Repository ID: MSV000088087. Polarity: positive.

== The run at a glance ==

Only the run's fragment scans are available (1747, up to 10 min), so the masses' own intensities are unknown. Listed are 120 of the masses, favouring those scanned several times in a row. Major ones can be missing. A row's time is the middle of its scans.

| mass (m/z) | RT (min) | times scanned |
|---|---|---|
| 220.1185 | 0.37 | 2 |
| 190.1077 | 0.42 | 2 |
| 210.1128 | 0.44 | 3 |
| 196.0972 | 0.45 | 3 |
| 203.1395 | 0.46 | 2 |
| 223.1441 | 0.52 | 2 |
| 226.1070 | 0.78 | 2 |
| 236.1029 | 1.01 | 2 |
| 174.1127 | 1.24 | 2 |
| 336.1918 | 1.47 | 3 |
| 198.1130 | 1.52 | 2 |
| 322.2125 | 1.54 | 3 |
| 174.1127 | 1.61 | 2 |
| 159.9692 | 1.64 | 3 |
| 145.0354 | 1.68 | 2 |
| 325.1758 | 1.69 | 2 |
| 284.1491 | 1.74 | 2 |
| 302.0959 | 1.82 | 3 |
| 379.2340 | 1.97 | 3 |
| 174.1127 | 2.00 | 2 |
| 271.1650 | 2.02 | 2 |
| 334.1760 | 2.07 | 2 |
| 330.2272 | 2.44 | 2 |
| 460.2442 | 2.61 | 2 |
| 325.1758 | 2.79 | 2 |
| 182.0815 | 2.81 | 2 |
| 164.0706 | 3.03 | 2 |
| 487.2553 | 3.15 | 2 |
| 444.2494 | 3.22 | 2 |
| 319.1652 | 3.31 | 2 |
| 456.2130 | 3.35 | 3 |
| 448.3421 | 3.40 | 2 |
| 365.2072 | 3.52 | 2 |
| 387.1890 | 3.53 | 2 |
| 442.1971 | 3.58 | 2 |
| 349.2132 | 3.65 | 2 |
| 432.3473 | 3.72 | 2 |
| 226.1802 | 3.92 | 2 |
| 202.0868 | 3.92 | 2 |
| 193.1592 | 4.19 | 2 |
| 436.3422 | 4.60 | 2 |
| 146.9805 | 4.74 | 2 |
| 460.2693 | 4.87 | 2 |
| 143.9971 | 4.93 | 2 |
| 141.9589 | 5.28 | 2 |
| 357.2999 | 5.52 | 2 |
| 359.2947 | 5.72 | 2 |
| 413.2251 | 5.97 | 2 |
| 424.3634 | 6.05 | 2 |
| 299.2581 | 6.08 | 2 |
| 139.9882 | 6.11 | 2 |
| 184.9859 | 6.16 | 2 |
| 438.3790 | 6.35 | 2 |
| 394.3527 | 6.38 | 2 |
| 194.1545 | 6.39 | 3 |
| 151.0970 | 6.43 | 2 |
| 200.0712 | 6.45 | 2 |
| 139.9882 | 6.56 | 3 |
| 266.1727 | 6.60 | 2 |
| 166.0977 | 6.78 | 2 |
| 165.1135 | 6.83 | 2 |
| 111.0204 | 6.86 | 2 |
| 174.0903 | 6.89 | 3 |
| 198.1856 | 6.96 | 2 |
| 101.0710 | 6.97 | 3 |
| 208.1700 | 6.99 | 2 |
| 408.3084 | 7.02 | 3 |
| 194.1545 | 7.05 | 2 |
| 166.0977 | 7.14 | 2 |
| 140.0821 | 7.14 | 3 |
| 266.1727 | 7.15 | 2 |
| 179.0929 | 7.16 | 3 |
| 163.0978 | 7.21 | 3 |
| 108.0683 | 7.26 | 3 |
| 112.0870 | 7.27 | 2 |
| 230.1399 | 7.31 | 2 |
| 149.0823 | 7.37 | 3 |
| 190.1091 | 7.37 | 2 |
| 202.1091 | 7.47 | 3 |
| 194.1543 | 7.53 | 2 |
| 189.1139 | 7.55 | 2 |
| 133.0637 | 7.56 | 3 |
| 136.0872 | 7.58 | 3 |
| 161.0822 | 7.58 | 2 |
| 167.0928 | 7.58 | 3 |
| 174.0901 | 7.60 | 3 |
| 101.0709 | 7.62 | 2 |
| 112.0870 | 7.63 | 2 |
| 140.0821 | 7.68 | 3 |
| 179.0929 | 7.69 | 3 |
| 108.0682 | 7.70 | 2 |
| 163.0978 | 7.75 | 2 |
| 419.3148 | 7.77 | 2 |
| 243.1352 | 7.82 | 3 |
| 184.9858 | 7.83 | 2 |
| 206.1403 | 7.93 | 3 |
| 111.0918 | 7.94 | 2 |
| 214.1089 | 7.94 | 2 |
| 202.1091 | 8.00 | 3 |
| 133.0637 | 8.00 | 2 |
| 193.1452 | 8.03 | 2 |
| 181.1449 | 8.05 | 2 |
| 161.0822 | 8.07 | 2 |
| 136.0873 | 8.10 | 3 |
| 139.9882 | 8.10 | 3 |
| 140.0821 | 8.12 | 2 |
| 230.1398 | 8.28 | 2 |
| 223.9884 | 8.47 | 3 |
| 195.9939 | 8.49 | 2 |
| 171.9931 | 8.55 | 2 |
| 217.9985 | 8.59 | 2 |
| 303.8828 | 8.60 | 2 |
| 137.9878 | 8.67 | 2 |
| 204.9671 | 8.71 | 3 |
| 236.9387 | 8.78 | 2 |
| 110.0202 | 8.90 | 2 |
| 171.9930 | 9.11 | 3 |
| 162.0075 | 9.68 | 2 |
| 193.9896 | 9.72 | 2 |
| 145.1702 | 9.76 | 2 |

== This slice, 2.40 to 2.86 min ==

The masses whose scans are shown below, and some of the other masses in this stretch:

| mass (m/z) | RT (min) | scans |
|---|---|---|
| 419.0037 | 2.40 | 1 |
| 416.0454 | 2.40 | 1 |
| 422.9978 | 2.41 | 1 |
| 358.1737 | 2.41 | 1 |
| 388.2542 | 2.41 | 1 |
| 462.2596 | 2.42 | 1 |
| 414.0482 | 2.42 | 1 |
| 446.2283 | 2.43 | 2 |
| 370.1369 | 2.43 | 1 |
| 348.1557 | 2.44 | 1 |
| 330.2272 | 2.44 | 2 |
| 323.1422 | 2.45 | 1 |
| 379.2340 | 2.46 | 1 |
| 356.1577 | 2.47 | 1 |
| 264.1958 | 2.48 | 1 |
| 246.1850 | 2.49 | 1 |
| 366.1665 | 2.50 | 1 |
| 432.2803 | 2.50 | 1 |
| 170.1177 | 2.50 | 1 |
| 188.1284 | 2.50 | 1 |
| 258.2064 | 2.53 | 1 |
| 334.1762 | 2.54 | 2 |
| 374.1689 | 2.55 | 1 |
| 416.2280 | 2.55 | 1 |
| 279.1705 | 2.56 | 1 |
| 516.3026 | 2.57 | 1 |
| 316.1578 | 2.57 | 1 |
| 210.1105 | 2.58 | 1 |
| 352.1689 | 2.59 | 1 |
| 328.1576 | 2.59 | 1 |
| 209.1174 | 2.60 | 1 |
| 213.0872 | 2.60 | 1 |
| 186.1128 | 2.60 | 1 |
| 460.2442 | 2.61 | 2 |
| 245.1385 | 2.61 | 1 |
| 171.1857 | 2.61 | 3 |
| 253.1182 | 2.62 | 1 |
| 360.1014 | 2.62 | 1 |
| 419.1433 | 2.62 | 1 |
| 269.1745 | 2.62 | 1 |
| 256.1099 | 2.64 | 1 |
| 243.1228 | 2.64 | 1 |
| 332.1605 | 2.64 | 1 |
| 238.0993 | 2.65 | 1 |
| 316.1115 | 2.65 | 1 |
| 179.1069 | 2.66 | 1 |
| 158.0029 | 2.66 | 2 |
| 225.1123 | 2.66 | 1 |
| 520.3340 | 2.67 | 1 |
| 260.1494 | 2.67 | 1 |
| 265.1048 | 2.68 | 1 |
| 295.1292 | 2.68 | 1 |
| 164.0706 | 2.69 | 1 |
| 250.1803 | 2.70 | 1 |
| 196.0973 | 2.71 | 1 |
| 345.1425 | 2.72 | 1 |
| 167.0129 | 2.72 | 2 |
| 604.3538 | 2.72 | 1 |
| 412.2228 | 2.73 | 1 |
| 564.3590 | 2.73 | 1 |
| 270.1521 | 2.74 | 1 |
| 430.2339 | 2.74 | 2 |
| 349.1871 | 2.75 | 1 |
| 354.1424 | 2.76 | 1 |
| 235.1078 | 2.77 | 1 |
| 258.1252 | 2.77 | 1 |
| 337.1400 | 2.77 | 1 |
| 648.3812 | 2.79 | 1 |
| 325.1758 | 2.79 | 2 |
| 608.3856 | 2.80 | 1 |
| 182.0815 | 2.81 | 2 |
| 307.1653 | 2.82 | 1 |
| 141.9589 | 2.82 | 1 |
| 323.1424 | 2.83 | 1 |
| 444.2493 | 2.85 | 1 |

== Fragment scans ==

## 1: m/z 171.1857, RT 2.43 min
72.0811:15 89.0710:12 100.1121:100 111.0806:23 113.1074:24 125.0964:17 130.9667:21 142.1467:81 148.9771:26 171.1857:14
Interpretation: Likely formula C10H22N2 ([M+H]+, ion C10H23N2+). (p = 0.86).
Assigned peaks:
  72.0811 C4H10N+ loss of C6H13N
  100.1121 C6H14N+ loss of C4H9N
  113.1074 C6H13N2+ loss of C4H10
  171.1857 C10H23N2+ precursor
Chance of each structure for C10H22N2 [M+H]+:
  N,N,N',N'-tetraethylethene-1,2-diamine, CCN(C=CN(CC)CC)CC 0.14
  something else 0.86

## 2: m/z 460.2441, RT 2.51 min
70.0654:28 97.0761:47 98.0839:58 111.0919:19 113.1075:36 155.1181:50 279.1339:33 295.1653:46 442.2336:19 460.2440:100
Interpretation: Tentatively COc1ccccc1OCC(O)CN1CCN(CC(=O)Nc2c(OC)cccc2OC)CC1 or a related isomer (C24H33N3O6, [M+H]+). (p = 0.51).
Assigned peaks:
  70.0654 C4H8N+
  97.0761 C5H9N2+
  111.0919 C6H11N2+
  113.1075 C6H13N2+
  155.1181 C8H15N2O+
  279.1339 C14H19N2O4+
  295.1653 C15H23N2O4+
  442.2336 C24H32N3O5+ loss of H2O
  460.2440 C24H34N3O6+ precursor

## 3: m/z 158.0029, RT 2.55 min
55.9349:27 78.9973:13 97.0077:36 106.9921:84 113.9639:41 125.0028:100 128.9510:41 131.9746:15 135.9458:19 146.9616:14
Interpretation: Probably not a sample metabolite as such: iron adduct ion, FeC5H10O2+. A better scan would help confirm this. (p = 0.94)

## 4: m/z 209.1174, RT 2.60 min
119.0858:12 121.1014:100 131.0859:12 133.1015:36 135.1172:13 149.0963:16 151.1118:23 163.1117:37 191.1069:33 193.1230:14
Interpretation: Ion formula C12H17O3+; adduct and structure open. (p = 1.00).
Assigned peaks:
  119.0858 C9H11+ loss of C3H6O3
  121.1014 C9H13+ loss of C3H4O3
  131.0859 C10H11+ loss of C2H6O3
  133.1015 C10H13+ loss of C2H4O3
  135.1172 C10H15+ loss of C2H2O3
  149.0963 C10H13O+ loss of C2H4O2
  151.1118 C10H15O+ loss of C2H2O2
  163.1117 C11H15O+ loss of CH2O2
  191.1069 C12H15O2+ loss of H2O

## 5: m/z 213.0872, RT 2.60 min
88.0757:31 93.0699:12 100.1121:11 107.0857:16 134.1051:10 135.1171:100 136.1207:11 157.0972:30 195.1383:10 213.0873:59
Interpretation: Tentative composition C9H13N2O4+. This ion alone may not settle the call.

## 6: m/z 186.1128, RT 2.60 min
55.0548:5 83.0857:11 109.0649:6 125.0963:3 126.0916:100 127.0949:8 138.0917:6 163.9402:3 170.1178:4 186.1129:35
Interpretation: Ion formula C9H16NO3+; adduct and structure open. (p = 0.99).
Assigned peaks:
  55.0548 C4H7+
  83.0857 C6H11+
  109.0649 C7H9O+ loss of C2H7NO2
  126.0916 C7H12NO+ loss of C2H4O2
  138.0917 C8H12NO+ loss of CH4O2
  186.1129 C9H16NO3+ precursor

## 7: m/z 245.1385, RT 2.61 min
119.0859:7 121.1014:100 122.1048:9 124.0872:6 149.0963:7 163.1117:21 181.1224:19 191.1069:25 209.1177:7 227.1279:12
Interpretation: Likely formula C12H20O5 ([M+H]+, ion C12H21O5+). (p = 0.99).
Assigned peaks:
  119.0859 C9H11+
  121.1014 C9H13+
  149.0963 C10H13O+
  163.1117 C11H15O+
  181.1224 C11H17O2+ loss of CH2O2 + H2O
  191.1069 C12H15O2+ loss of 3 H2O
  209.1177 C12H17O3+ loss of 2 H2O
  227.1279 C12H19O4+ loss of H2O

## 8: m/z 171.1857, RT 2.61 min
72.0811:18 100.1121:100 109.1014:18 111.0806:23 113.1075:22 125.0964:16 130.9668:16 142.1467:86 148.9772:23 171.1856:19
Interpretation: Likely formula C10H22N2 ([M+H]+, ion C10H23N2+). (p = 0.86).
Assigned peaks:
  72.0811 C4H10N+ loss of C6H13N
  100.1121 C6H14N+ loss of C4H9N
  113.1075 C6H13N2+ loss of C4H10
  171.1856 C10H23N2+ precursor
Chance of each structure for C10H22N2 [M+H]+:
  N,N,N',N'-tetraethylethene-1,2-diamine, CCN(C=CN(CC)CC)CC 0.15
  something else 0.85

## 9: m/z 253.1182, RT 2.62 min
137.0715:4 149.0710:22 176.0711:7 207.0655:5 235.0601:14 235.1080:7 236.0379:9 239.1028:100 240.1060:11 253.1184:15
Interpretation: Likely formula C12H16N2O4 ([M+H]+, ion C12H17N2O4+). (p = 0.96).
Assigned peaks:
  137.0715 C7H9N2O+
  149.0710 C8H9N2O+
  176.0711 C10H10NO2+ loss of C2H7NO2
  207.0655 C11H11O4+ loss of CH6N2
  235.1080 C12H15N2O3+ loss of H2O
  239.1028 C11H15N2O4+ loss of CH2
  253.1184 C12H17N2O4+ precursor

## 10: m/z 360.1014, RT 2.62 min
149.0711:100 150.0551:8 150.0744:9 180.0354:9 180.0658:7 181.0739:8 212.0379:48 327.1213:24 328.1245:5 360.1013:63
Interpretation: [M+H]+ of Omeprazole sulfide 5-carboxylic acid (C17H17N3O4S); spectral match. O(C)c1ccc2[nH]c(SCc3ncc(C(=O)O)c(OC)c3C)nc2c1.
Assigned peaks:
  149.0711 C8H9N2O+
  150.0551 C8H8NO2+
  180.0658 C9H10NO3+
  212.0379 C9H10NO3S+
  327.1213 C17H17N3O4+•
  360.1013 C17H18N3O4S+ precursor

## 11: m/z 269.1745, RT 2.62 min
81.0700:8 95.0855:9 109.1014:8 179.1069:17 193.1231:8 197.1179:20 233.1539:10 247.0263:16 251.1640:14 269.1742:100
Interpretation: Ion formula C15H25O4+; adduct and structure open. (p = 0.99).
Assigned peaks:
  81.0700 C6H9+
  95.0855 C7H11+
  109.1014 C8H13+
  179.1069 C11H15O2+ loss of C4H10O2
  193.1231 C12H17O2+ loss of C3H8O2
  197.1179 C11H17O3+ loss of C4H8O
  233.1539 C15H21O2+ loss of 2 H2O
  251.1640 C15H23O3+ loss of H2O
  269.1742 C15H25O4+ precursor
Chance of each structure for C15H24O4 [M+H]+:
  CC1CCC2C(C)COC3OC4(C)CCC1C32OO4 0.05
  CC1CCC2C(C)(C)OC3OC4(C)CCC1C32OO4 0.04
  Deoxydihydro-artemisinin, CC1CCC2C(C)C(O)OC3OC4(C)CCC1C32O4 0.03
  something else 0.88

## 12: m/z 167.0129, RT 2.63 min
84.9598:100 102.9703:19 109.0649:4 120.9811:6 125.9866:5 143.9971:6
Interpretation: Reads as inorganic or metal-containing ion. (p = 0.80)

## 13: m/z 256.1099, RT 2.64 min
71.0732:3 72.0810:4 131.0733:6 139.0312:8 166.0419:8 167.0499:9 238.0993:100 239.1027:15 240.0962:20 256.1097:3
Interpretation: [M+H]+ of C13H18ClNO2. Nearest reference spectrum Radafaxine, c1ccc(Cl)cc1C1(O)OCC(C)(C)NC1C; the fit is partial, so an isomer is as likely. Alternative with the same formula: hydroxybupropion (CC(NC(C)(C)CO)C(=O)c1cccc(Cl)c1). (Oxazinanes).
Assigned peaks:
  72.0810 C4H10N+
  139.0312 C8H8Cl+
  166.0419 C9H9ClN+ loss of C4H10O2
  238.0993 C13H17ClNO+ loss of H2O
  256.1097 C13H19ClNO2+ precursor

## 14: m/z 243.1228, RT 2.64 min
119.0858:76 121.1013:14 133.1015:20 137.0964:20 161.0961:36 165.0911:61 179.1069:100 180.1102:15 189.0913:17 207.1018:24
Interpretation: Ion formula C12H19O5+; adduct and structure open. (p = 1.00).
Assigned peaks:
  119.0858 C9H11+
  121.1013 C9H13+
  133.1015 C10H13+
  137.0964 C9H13O+
  161.0961 C11H13O+
  165.0911 C10H13O2+ loss of C2H6O3
  179.1069 C11H15O2+ loss of CH2O2 + H2O
  189.0913 C12H13O2+ loss of 3 H2O
  207.1018 C12H15O3+ loss of 2 H2O

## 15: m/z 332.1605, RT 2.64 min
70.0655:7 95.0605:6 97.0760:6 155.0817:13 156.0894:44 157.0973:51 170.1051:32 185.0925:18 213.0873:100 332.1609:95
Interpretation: Tentative composition C17H22N3O4+. (p = 0.59).
Assigned peaks:
  70.0655 C4H8N+
  95.0605 C5H7N2+
  97.0760 C5H9N2+
  155.0817 C7H11N2O2+
  157.0973 C7H13N2O2+
  185.0925 C8H13N2O3+
  213.0873 C9H13N2O4+
  332.1609 C17H22N3O4+ precursor

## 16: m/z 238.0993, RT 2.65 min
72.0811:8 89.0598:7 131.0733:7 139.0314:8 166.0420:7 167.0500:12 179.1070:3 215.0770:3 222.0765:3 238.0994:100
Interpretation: Ion formula C13H17ClNO+; adduct and structure open. (p = 0.99).
Assigned peaks:
  72.0811 C4H10N+
  131.0733 C9H9N+•
  139.0314 C8H8Cl+ loss of C5H9NO
  166.0420 C9H9ClN+ loss of C4H8O
  167.0500 C9H10ClN+•
  238.0994 C13H17ClNO+ precursor

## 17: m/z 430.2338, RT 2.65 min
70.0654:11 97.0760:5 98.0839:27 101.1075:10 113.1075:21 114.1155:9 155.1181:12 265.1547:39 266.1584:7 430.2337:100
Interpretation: Likely formula C23H31N3O5 ([M+H]+, ion C23H32N3O5+). (p = 0.95).
Assigned peaks:
  70.0654 C4H8N+
  97.0760 C5H9N2+
  101.1075 C5H13N2+
  113.1075 C6H13N2+
  155.1181 C8H15N2O+
  265.1547 C14H21N2O3+
  430.2337 C23H32N3O5+ precursor

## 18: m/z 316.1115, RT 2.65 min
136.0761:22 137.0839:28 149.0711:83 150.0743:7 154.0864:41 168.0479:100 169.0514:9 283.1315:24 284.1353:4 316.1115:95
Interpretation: Putatively Omeprazole 4-desmethylthioether (C16H17N3O2S, [M+H]+): COc1ccc2[nH]c(SCc3[nH]cc(C)c(=O)c3C)nc2c1. Belongs to Organoheterocyclic compounds > Benzimidazoles.
Assigned peaks:
  136.0761 C8H10NO+
  137.0839 C8H11NO+•
  149.0711 C8H9N2O+
  168.0479 C8H10NOS+
  283.1315 C16H17N3O2+•
  316.1115 C16H18N3O2S+ precursor

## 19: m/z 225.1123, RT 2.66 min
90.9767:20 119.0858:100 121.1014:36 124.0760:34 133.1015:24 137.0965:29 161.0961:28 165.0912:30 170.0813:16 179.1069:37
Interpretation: Ion formula C12H17O4+; adduct and structure open. (p = 1.00).
Assigned peaks:
  119.0858 C9H11+
  121.1014 C9H13+
  133.1015 C10H13+ loss of C2H4O4
  137.0965 C9H13O+ loss of C3H4O3
  161.0961 C11H13O+ loss of CH2O2 + H2O
  165.0912 C10H13O2+ loss of C2H4O2
  179.1069 C11H15O2+ loss of CH2O2

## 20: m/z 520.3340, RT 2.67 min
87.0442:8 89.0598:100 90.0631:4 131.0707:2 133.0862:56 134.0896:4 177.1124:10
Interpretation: undecaethylene glycol, C22H46O12, [M+NH4]+, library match (level 2). SMILES OCCOCCOCCOCCOCCOCCOCCOCCOCCOCCOCCO. Belongs to Organooxygen compounds.
Assigned peaks:
  87.0442 C4H7O2+
  89.0598 C4H9O2+
  131.0707 C6H11O3+
  133.0862 C6H13O3+
  177.1124 C8H17O4+

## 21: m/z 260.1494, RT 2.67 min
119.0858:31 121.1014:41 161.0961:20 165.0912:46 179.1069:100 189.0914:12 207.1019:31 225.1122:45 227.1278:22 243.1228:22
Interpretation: Ion formula C12H22NO5+; adduct and structure open. (p = 1.00).
Assigned peaks:
  119.0858 C9H11+
  121.1014 C9H13+
  161.0961 C11H13O+
  165.0912 C10H13O2+
  179.1069 C11H15O2+
  189.0914 C12H13O2+
  207.1019 C12H15O3+ loss of 2 H2O + NH3
  225.1122 C12H17O4+ loss of H2O + NH3
  243.1228 C12H19O5+ loss of NH3

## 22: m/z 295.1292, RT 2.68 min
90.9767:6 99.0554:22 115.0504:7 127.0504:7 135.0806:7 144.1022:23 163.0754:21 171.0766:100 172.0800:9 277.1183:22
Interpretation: Tentative composition C14H19N2O5+. (p = 0.89).
Assigned peaks:
  99.0554 C4H7N2O+
  115.0504 C4H7N2O2+
  127.0504 C5H7N2O2+
  135.0806 C9H11O+
  144.1022 C7H14NO2+
  163.0754 C10H11O2+
  171.0766 C7H11N2O3+
  277.1183 C14H17N2O4+ loss of H2O

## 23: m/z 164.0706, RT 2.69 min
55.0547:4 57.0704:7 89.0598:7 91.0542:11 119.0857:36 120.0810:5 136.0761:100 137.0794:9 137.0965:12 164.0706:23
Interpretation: Ion formula C9H10NO2+; adduct and structure open. (p = 1.00).
Assigned peaks:
  55.0547 C4H7+
  91.0542 C7H7+ loss of C2H3NO2
  120.0810 C8H10N+ loss of CO2
  136.0761 C8H10NO+ loss of CO
  164.0706 C9H10NO2+ precursor
Chance of each structure for C9H11NO3 [M+H-H2O]+:
  Tyrosine, NC(Cc1ccc(O)cc1)C(=O)O 0.15
  something else 0.85

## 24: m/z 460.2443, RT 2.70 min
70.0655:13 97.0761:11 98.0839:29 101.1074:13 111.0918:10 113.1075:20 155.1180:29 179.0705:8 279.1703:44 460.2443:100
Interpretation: Level 3: related to the [M+H]+ ion of Ranolazine, COc1ccccc1OCC(O)CN1CCN(CC(=O)Nc2c(C)cccc2C)CC1, with +O2 (+31.9898 Da). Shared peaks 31, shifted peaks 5. Likely C24H33N3O6, observed as [M+H]+. Probably two more oxygens; the site is not known. Treat the relationship as a lead only.
Assigned peaks:
  70.0655 C4H8N+
  97.0761 C5H9N2+
  101.1074 C5H13N2+
  111.0918 C6H11N2+
  113.1075 C6H13N2+
  155.1180 C8H15N2O+
  179.0705 C10H11O3+
  279.1703 C15H23N2O3+
  460.2443 C24H34N3O6+ precursor

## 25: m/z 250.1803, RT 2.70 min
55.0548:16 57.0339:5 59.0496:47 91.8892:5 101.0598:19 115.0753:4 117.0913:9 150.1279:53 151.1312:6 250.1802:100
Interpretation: Ion formula C15H24NO2+; adduct and structure open. (p = 1.00).
Assigned peaks:
  55.0548 C4H7+
  57.0339 C3H5O+
  59.0496 C3H7O+
  101.0598 C5H9O2+
  115.0753 C6H11O2+
  117.0913 C6H13O2+
  150.1279 C10H16N+
  250.1802 C15H24NO2+ precursor

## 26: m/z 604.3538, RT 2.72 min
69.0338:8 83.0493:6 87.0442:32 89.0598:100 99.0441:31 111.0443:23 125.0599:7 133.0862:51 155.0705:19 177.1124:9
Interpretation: Likely formula C26H50O14 ([M+NH4]+, ion C26H54NO14+). (p = 0.95).
Assigned peaks:
  69.0338 C4H5O+
  83.0493 C5H7O+
  87.0442 C4H7O2+
  89.0598 C4H9O2+
  99.0441 C5H7O2+
  111.0443 C6H7O2+
  125.0599 C7H9O2+
  133.0862 C6H13O3+
  155.0705 C8H11O3+
  177.1124 C8H17O4+

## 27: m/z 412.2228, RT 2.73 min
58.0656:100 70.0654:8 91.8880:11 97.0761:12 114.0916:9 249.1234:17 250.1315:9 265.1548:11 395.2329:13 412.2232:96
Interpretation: Tentative composition C23H30N3O4+. This ion alone may not settle the call. (p = 0.61).
Assigned peaks:
  58.0656 C3H8N+
  70.0654 C4H8N+
  97.0761 C5H9N2+
  114.0916 C6H12NO+
  249.1234 C13H17N2O3+
  265.1548 C14H21N2O3+
  412.2232 C23H30N3O4+ precursor

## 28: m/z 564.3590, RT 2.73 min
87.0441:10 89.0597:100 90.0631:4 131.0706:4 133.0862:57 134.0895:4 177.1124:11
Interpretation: dodecaethylene glycol, C24H50O13, [M+NH4]+, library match (level 2). SMILES OCCOCCOCCOCCOCCOCCOCCOCCOCCOCCOCCOCCO. Class: Organic oxygen compounds / Organooxygen compounds.
Assigned peaks:
  87.0441 C4H7O2+
  89.0597 C4H9O2+
  131.0706 C6H11O3+
  133.0862 C6H13O3+
  177.1124 C8H17O4+

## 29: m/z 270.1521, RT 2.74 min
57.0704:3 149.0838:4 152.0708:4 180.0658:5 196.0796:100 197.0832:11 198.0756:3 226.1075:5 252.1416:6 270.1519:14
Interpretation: Likely formula C14H23NO2S ([M+H]+, ion C14H24NO2S+). (p = 0.98).
Assigned peaks:
  152.0708 C8H10NO2+
  196.0796 C10H14NOS+ loss of C4H10O
  252.1416 C14H22NOS+ loss of H2O
  270.1519 C14H24NO2S+ precursor
Chance of each structure for C14H23NO2S [M+H]+:
  CSc1cc(C(O)C(C)NC(C)(C)C)ccc1O (in silico) 0.13
  something else 0.87

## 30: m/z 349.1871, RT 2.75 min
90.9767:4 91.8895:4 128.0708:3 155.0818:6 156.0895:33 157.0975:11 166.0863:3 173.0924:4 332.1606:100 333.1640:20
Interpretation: Likely formula C17H24N4O4 ([M+H]+, ion C17H25N4O4+). (p = 0.72).
Assigned peaks:
  155.0818 C7H11N2O2+
  157.0975 C7H13N2O2+
  332.1606 C17H22N3O4+ loss of NH3

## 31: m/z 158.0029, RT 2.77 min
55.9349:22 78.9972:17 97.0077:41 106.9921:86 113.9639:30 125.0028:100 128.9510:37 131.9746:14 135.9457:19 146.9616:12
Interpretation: Reads as inorganic or metal-containing ion. A better scan would help confirm this. (p = 0.78)

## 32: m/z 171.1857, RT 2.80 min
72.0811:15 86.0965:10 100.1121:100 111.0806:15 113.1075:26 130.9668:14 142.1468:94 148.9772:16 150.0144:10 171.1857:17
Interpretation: Likely formula C10H22N2 ([M+H]+, ion C10H23N2+). (p = 0.87).
Assigned peaks:
  72.0811 C4H10N+ loss of C6H13N
  86.0965 C5H12N+ loss of C5H11N
  100.1121 C6H14N+ loss of C4H9N
  113.1075 C6H13N2+ loss of C4H10
  171.1857 C10H23N2+ precursor
Chance of each structure for C10H22N2 [M+H]+:
  N,N,N',N'-tetraethylethene-1,2-diamine, CCN(C=CN(CC)CC)CC 0.15
  something else 0.85

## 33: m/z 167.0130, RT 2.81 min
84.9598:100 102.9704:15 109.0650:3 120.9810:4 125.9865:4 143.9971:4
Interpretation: Reads as inorganic or metal-containing ion. (p = 0.80)

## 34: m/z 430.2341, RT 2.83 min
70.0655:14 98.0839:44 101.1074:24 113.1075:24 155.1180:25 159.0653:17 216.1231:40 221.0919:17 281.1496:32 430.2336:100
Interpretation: Tentative composition C23H32N3O5+. (p = 0.83).
Assigned peaks:
  70.0655 C4H8N+
  101.1074 C5H13N2+
  113.1075 C6H13N2+
  155.1180 C8H15N2O+
  159.0653 C7H11O4+
  216.1231 C10H18NO4+
  221.0919 C11H13N2O3+
  281.1496 C14H21N2O4+
  430.2336 C23H32N3O5+ precursor

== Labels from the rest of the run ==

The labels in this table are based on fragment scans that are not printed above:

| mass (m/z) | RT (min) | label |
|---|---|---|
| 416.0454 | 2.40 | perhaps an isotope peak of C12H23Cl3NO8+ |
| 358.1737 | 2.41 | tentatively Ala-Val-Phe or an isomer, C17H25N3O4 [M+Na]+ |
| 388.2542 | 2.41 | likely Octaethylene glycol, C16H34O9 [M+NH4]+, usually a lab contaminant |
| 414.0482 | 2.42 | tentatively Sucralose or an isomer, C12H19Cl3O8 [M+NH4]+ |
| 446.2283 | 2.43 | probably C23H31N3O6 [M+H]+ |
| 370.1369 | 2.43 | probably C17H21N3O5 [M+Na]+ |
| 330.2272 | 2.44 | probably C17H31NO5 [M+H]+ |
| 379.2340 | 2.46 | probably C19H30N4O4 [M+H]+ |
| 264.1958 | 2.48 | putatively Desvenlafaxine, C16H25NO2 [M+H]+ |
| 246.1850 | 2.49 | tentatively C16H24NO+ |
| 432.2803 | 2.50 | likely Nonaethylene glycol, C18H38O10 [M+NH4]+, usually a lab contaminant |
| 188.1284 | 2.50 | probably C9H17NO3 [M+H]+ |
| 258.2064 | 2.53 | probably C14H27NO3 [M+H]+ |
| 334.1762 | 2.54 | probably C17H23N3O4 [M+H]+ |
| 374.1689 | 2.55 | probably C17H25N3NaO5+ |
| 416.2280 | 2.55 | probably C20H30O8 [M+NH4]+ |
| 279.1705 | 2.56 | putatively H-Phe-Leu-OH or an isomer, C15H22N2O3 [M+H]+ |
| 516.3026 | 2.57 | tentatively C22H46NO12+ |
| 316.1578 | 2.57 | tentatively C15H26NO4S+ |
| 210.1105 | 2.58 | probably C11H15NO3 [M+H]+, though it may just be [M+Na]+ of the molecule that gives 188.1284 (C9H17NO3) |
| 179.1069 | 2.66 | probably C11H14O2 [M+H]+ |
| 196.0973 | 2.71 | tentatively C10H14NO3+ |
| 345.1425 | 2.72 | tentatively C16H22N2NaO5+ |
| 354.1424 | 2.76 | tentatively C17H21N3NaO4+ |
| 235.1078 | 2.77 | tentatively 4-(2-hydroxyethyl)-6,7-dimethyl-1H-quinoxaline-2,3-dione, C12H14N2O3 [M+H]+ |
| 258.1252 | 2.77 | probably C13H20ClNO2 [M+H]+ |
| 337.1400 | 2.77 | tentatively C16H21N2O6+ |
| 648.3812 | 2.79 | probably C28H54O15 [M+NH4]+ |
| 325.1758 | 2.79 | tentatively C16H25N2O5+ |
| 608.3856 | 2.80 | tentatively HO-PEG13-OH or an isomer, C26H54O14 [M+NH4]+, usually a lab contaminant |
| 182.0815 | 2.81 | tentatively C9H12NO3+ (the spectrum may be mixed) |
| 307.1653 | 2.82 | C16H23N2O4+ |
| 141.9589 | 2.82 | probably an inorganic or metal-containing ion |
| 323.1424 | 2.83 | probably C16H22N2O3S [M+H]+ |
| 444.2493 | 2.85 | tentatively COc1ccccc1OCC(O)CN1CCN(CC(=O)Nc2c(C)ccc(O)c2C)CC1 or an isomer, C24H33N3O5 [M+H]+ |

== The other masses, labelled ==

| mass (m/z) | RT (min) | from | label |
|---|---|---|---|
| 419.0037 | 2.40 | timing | probably [M+Na]+ of the molecule that gives 414.0482 (tentatively Sucralose or an isomer) |
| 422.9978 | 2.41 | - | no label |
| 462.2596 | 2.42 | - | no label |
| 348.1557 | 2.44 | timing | probably [M+H]+ of the molecule that gives 370.1369 (C17H21N3O5) |
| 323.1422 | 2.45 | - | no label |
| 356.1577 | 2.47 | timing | probably [M+Na]+ of the molecule that gives 334.1762 (C17H23N3O4) |
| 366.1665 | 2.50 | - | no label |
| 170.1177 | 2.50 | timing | probably [M+H-H2O]+ of the molecule that gives 188.1284 (C9H17NO3) |
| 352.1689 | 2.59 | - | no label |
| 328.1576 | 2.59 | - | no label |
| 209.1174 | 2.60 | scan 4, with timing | probably [M+H-2H2O]+ of the molecule that gives 245.1385 (C12H20O5) |
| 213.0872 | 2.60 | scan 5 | tentatively C9H13N2O4+ |
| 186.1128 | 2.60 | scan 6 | C9H16NO3+ |
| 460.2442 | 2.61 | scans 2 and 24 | tentatively COc1ccccc1OCC(O)CN1CCN(CC(=O)Nc2c(OC)cccc2OC)CC1 or an isomer, C24H33N3O6 [M+H]+ |
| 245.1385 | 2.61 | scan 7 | probably C12H20O5 [M+H]+ |
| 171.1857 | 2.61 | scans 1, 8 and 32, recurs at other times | probably C10H22N2 [M+H]+ (perhaps background, or a peak's tail) |
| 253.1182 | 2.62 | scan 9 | probably C12H16N2O4 [M+H]+ |
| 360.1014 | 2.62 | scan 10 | putatively Omeprazole sulfide 5-carboxylic acid, C17H17N3O4S [M+H]+ |
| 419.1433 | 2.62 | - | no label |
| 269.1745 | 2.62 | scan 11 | C15H25O4+ |
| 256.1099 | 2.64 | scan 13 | tentatively Radafaxine or an isomer, C13H18ClNO2 [M+H]+ |
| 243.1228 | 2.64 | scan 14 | C12H19O5+ |
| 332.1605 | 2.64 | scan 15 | tentatively C17H22N3O4+ |
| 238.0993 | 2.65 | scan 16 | C13H17ClNO+ |
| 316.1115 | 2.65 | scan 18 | putatively Omeprazole 4-desmethylthioether, C16H17N3O2S [M+H]+ |
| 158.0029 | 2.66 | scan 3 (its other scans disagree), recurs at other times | probably an iron adduct ion (perhaps background, or a peak's tail) |
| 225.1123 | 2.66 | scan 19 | C12H17O4+ |
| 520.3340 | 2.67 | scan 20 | putatively undecaethylene glycol, C22H46O12 [M+NH4]+, usually a lab contaminant |
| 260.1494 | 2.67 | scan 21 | C12H22NO5+ |
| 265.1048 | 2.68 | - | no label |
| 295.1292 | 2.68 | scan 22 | tentatively C14H19N2O5+ |
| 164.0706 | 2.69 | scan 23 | C9H10NO2+ |
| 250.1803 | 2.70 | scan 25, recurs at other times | C15H24NO2+ (perhaps background, or a peak's tail) |
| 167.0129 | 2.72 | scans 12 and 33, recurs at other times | probably an inorganic or metal-containing ion (perhaps background, or a peak's tail) |
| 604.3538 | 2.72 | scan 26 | probably C26H50O14 [M+NH4]+ |
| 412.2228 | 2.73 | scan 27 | tentatively C23H30N3O4+ |
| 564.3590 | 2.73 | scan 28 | putatively dodecaethylene glycol, C24H50O13 [M+NH4]+, usually a lab contaminant |
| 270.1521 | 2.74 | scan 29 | probably C14H23NO2S [M+H]+ |
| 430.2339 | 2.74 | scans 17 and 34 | probably C23H31N3O5 [M+H]+ |
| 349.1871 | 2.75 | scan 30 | probably C17H24N4O4 [M+H]+ |

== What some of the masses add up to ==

- At 2.42 min, 2 masses probably come from one molecule, tentatively Sucralose or an isomer (C12H19Cl3O8): 414.0482 [M+NH4]+ and 419.0037 [M+Na]+.
- At 2.43 min, 2 masses probably come from one molecule, C17H21N3O5: 370.1369 [M+Na]+ and 348.1557 [M+H]+.
- At 2.50 min, 2 masses probably come from one molecule, C9H17NO3: 188.1284 [M+H]+ and 170.1177 [M+H-H2O]+.
- At 2.54 min, 2 masses probably come from one molecule, C17H23N3O4: 334.1762 [M+H]+ and 356.1577 [M+Na]+.
- At 2.61 min, 2 masses probably come from one molecule, C12H20O5: 245.1385 [M+H]+ and 209.1174 [M+H-2H2O]+.